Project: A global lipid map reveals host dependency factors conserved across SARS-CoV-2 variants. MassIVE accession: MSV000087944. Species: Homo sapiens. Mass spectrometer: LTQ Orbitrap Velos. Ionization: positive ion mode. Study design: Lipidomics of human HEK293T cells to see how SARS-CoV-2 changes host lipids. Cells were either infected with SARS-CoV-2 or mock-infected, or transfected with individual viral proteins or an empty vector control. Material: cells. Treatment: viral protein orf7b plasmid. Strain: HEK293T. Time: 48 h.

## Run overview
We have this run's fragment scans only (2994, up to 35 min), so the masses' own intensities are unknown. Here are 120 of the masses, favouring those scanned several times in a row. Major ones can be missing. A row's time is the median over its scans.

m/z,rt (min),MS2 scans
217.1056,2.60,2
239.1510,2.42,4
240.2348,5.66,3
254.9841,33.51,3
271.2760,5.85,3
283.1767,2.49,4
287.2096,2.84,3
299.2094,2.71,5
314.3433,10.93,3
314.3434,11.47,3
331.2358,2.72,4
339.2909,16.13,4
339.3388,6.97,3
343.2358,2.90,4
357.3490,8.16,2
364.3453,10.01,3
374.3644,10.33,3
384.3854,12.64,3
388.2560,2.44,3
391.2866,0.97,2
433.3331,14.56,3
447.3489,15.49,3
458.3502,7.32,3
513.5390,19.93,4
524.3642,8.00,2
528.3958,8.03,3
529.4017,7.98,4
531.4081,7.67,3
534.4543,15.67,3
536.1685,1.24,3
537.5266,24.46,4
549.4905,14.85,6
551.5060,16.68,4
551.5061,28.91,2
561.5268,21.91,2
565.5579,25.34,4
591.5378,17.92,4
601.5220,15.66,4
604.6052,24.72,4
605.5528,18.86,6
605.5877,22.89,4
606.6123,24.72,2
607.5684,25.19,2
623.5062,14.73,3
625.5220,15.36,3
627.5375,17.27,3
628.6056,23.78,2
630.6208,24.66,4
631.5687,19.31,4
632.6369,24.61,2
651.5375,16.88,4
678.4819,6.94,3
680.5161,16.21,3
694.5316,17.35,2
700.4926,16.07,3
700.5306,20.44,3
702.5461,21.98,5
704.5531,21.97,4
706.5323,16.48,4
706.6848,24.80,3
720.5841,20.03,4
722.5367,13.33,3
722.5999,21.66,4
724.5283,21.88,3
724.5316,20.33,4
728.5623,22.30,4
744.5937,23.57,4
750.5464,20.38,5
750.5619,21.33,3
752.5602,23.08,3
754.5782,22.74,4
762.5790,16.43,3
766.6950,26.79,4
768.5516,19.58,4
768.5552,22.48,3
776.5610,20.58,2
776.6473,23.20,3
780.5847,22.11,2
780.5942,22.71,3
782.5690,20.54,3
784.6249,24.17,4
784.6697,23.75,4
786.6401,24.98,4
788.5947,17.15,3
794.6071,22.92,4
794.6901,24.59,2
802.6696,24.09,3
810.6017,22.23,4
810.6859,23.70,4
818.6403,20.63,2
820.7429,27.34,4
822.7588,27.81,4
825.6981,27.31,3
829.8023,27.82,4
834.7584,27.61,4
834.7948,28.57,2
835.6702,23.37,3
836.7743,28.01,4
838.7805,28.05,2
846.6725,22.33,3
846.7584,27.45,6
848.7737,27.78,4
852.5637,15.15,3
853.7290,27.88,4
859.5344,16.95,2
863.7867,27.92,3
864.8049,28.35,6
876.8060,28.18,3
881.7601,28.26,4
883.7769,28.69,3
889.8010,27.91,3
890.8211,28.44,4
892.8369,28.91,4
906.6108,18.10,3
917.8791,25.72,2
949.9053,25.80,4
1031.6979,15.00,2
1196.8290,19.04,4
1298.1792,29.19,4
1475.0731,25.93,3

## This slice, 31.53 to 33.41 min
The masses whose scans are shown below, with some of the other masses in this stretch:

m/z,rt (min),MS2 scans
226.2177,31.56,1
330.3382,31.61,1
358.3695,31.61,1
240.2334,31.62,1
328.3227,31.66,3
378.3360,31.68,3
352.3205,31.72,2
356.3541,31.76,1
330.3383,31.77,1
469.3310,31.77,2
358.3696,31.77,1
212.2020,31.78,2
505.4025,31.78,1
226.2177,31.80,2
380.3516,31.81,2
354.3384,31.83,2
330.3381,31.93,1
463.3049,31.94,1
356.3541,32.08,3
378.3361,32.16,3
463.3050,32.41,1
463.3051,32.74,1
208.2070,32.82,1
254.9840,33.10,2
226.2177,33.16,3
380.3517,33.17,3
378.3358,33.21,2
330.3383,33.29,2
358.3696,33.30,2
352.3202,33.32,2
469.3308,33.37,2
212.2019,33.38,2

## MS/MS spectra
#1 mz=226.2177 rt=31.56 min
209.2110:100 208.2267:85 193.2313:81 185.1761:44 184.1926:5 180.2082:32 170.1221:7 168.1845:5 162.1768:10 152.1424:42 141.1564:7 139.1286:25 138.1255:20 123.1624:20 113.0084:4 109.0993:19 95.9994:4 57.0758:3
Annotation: Tentative composition C14H28NO+. This scan alone may not settle the call. Some main peaks are unassigned, so the spectrum may be mixed.

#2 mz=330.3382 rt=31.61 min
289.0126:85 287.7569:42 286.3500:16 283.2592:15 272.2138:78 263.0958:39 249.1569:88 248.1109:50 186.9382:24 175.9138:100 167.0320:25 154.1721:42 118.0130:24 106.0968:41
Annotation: Composition C20H44NO2+; not identified further. Some main peaks are unassigned, so the spectrum may be mixed.

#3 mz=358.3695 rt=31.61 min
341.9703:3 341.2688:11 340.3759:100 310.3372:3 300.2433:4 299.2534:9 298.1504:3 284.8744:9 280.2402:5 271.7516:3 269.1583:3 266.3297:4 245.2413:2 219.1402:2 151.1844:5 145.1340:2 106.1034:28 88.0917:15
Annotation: Composition C22H48NO2+; not identified further. This scan alone may not settle the call.

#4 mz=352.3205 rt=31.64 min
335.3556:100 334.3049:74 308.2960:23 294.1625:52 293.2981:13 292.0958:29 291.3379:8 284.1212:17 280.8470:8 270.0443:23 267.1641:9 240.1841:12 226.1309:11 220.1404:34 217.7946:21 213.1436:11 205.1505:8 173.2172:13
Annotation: Tentative composition C20H43NNaO2+. This ion alone may not settle the call. Some main peaks are unassigned, so the spectrum may be mixed.

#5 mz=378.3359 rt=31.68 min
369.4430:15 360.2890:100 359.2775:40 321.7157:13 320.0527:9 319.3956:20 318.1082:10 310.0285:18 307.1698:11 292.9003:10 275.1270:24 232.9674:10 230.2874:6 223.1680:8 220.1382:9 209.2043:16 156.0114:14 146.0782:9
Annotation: Composition C22H45NNaO2+; not identified further. This ion alone may not settle the call. Some main peaks are unassigned, so the spectrum may be mixed.

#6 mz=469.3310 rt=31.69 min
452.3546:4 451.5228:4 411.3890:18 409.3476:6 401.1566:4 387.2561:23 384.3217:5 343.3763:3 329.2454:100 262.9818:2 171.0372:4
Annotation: Tentative composition C28H46NaO4+. This scan alone may not settle the call.

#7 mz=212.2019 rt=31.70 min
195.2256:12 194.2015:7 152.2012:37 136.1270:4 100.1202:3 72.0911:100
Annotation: Tentative composition C13H26NO+. Some main peaks are unassigned, so the spectrum may be mixed.

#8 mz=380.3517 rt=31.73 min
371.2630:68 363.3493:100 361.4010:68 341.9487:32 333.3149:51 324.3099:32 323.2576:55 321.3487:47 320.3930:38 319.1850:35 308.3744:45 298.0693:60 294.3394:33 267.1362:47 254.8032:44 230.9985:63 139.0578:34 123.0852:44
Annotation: Composition C22H47NNaO2+; not identified further. This ion alone may not settle the call. Some main peaks are unassigned, so the spectrum may be mixed.

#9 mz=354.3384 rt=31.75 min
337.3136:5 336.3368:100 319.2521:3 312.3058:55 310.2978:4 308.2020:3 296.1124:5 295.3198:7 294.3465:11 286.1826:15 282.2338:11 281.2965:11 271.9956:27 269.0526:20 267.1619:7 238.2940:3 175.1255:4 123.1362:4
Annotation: Tentative composition C22H44NO2+. Some main peaks are unassigned, so the spectrum may be mixed.

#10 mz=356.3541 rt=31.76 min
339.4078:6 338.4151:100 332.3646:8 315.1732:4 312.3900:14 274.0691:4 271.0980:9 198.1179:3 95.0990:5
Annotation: Composition C22H46NO2+; not identified further. Some main peaks are unassigned, so the spectrum may be mixed.

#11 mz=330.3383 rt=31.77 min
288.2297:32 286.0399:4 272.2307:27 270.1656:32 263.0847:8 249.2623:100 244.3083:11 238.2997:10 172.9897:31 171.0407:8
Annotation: Tentative composition C20H44NO2+. Some main peaks are unassigned, so the spectrum may be mixed.

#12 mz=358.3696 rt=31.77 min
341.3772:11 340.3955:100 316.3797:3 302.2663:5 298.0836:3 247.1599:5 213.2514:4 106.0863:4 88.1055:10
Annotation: Composition C22H48NO2+; not identified further. This scan alone may not settle the call. Some main peaks are unassigned, so the spectrum may be mixed.

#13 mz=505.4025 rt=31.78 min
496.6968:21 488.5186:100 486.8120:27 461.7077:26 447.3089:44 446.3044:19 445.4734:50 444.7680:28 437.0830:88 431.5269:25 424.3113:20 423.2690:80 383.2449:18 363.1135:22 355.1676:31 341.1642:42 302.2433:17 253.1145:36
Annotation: Tentative composition C30H53N2O4+. This scan alone may not settle the call. Some main peaks are unassigned, so the spectrum may be mixed.

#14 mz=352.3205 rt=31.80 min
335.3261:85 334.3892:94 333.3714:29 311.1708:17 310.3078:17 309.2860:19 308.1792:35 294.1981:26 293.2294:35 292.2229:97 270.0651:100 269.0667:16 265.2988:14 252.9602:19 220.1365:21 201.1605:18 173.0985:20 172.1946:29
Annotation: Tentative composition C20H43NNaO2+. This ion alone may not settle the call. Some main peaks are unassigned, so the spectrum may be mixed.

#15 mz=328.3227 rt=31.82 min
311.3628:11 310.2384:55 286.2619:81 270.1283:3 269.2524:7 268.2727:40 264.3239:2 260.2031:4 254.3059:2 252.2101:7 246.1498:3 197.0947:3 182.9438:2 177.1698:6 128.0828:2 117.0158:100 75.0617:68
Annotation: Composition C20H42NO2+; not identified further. Some main peaks are unassigned, so the spectrum may be mixed.

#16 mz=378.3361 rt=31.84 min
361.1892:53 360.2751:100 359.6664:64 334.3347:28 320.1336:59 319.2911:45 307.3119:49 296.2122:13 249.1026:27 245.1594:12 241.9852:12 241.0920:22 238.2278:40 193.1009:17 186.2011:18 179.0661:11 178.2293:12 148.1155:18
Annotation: Tentative composition C22H45NNaO2+. This ion alone may not settle the call. Some main peaks are unassigned, so the spectrum may be mixed.

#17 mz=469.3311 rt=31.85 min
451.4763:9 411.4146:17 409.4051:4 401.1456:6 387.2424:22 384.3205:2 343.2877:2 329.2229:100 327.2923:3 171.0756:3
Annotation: Composition C28H46NaO4+; not identified further. This scan alone may not settle the call. Some main peaks are unassigned, so the spectrum may be mixed.

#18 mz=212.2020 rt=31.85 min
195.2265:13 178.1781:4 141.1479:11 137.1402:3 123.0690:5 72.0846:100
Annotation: Tentative composition C13H26NO+. Some main peaks are unassigned, so the spectrum may be mixed.

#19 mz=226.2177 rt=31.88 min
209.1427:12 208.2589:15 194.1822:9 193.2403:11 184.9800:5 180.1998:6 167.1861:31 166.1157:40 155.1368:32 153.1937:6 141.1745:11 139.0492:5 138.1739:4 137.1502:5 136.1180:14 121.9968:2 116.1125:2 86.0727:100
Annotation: Tentative composition C14H28NO+. This scan alone may not settle the call. Some main peaks are unassigned, so the spectrum may be mixed.

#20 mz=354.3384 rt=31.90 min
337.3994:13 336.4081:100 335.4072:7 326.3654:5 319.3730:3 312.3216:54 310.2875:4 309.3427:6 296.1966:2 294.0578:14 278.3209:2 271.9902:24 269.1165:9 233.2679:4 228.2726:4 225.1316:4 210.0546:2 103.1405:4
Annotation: Tentative composition C22H44NO2+. Some main peaks are unassigned, so the spectrum may be mixed.

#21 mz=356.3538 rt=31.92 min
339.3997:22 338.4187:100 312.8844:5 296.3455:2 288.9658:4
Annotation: Tentative composition C22H46NO2+. Some main peaks are unassigned, so the spectrum may be mixed.

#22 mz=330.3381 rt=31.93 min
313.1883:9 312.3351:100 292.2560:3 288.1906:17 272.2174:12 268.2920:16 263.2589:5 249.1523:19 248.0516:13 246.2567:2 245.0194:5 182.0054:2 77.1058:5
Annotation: Tentative composition C20H44NO2+. Some main peaks are unassigned, so the spectrum may be mixed.

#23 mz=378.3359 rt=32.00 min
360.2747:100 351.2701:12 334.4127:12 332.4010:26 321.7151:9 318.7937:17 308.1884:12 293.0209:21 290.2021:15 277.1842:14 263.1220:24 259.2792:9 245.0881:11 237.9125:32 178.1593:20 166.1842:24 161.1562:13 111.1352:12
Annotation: Composition C22H45NNaO2+; not identified further. This ion alone may not settle the call. Some main peaks are unassigned, so the spectrum may be mixed.

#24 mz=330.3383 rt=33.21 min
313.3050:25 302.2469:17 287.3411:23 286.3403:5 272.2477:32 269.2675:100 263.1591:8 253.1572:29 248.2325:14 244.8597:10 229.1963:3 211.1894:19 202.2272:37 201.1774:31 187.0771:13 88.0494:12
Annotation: Tentative composition C20H44NO2+. Some main peaks are unassigned, so the spectrum may be mixed.

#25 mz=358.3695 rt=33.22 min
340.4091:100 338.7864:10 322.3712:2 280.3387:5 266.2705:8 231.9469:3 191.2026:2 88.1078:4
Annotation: Tentative composition C22H48NO2+.

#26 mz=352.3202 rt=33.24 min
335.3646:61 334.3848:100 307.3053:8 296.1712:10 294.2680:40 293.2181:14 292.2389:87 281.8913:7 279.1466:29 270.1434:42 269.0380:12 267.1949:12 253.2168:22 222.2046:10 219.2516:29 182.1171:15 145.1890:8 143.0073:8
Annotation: Tentative composition C20H43NNaO2+. This ion alone may not settle the call. Some main peaks are unassigned, so the spectrum may be mixed.

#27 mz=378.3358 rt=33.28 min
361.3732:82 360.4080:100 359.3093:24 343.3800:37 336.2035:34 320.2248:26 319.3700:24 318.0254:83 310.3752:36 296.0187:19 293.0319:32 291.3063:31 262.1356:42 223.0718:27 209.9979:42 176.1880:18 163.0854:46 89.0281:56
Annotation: Composition C22H45NNaO2+; not identified further. This ion alone may not settle the call. Some main peaks are unassigned, so the spectrum may be mixed.

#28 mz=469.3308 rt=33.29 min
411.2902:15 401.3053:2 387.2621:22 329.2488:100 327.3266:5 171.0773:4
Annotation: Tentative composition C28H46NaO4+. This scan alone may not settle the call. Estimated probability 0.69.
Fragment ions: 329.2488: C22H33O2+; 327.3266: C21H43O2+

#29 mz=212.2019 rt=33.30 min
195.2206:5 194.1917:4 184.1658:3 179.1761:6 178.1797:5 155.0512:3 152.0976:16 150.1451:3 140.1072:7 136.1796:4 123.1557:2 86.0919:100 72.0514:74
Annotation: Tentative composition C13H26NO+. This scan alone may not settle the call. Some main peaks are unassigned, so the spectrum may be mixed.

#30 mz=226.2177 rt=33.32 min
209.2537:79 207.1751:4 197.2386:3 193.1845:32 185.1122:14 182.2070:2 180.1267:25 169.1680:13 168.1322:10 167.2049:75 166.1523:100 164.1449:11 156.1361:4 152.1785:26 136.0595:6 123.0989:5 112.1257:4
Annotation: Tentative composition C14H28NO+. This scan alone may not settle the call. Some main peaks are unassigned, so the spectrum may be mixed.

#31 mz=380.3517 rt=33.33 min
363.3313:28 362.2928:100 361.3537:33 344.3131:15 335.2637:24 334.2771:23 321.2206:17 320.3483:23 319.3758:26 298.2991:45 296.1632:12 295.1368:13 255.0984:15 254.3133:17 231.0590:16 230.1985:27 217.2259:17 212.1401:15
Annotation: Tentative composition C22H47NNaO2+. This ion alone may not settle the call. Some main peaks are unassigned, so the spectrum may be mixed.

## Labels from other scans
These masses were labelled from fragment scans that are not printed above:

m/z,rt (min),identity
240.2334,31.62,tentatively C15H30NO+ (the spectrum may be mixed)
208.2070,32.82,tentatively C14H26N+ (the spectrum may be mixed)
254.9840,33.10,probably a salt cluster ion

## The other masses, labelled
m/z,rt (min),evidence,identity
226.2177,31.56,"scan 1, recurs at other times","tentatively C14H28NO+ (the spectrum may be mixed) (perhaps background, or a peak's tail)"
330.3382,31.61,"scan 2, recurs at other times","probably C20H44NO2+ (the spectrum may be mixed) (perhaps background, or a peak's tail)"
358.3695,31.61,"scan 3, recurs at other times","probably C22H48NO2+ (perhaps background, or a peak's tail)"
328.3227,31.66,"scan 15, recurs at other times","probably C20H42NO2+ (the spectrum may be mixed) (perhaps background, or a peak's tail)"
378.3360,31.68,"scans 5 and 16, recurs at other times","probably C22H45NNaO2+ (the spectrum may be mixed) (perhaps background, or a peak's tail)"
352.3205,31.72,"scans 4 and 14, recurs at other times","tentatively C20H43NNaO2+ (the spectrum may be mixed) (perhaps background, or a peak's tail)"
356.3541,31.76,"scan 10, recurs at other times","probably C22H46NO2+ (the spectrum may be mixed) (perhaps background, or a peak's tail)"
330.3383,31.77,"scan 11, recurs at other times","tentatively C20H44NO2+ (the spectrum may be mixed) (perhaps background, or a peak's tail)"
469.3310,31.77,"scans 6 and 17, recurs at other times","tentatively C28H46NaO4+ (perhaps background, or a peak's tail)"
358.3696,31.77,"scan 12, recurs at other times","probably C22H48NO2+ (the spectrum may be mixed) (perhaps background, or a peak's tail)"
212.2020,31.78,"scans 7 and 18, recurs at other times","tentatively C13H26NO+ (the spectrum may be mixed) (perhaps background, or a peak's tail)"
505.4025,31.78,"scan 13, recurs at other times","tentatively C30H53N2O4+ (the spectrum may be mixed) (perhaps background, or a peak's tail)"
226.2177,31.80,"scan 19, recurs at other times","tentatively C14H28NO+ (the spectrum may be mixed) (perhaps background, or a peak's tail)"
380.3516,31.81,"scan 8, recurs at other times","probably C22H47NNaO2+ (the spectrum may be mixed) (perhaps background, or a peak's tail)"
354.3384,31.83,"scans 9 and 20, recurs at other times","tentatively C22H44NO2+ (the spectrum may be mixed) (perhaps background, or a peak's tail)"
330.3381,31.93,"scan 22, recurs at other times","tentatively C20H44NO2+ (the spectrum may be mixed) (perhaps background, or a peak's tail)"
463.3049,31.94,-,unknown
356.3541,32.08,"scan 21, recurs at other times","tentatively C22H46NO2+ (the spectrum may be mixed) (perhaps background, or a peak's tail)"
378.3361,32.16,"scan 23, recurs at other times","probably C22H45NNaO2+ (the spectrum may be mixed) (perhaps background, or a peak's tail)"
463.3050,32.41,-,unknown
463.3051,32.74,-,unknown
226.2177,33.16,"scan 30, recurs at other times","tentatively C14H28NO+ (the spectrum may be mixed) (perhaps background, or a peak's tail)"
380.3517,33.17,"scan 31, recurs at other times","tentatively C22H47NNaO2+ (the spectrum may be mixed) (perhaps background, or a peak's tail)"
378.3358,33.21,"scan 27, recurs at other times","probably C22H45NNaO2+ (the spectrum may be mixed) (perhaps background, or a peak's tail)"
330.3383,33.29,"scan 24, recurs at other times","tentatively C20H44NO2+ (the spectrum may be mixed) (perhaps background, or a peak's tail)"
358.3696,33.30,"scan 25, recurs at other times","tentatively C22H48NO2+ (perhaps background, or a peak's tail)"
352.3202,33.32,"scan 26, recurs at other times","tentatively C20H43NNaO2+ (the spectrum may be mixed) (perhaps background, or a peak's tail)"
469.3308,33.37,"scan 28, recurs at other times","tentatively C28H46NaO4+ (perhaps background, or a peak's tail)"
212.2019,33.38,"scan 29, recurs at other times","tentatively C13H26NO+ (the spectrum may be mixed) (perhaps background, or a peak's tail)"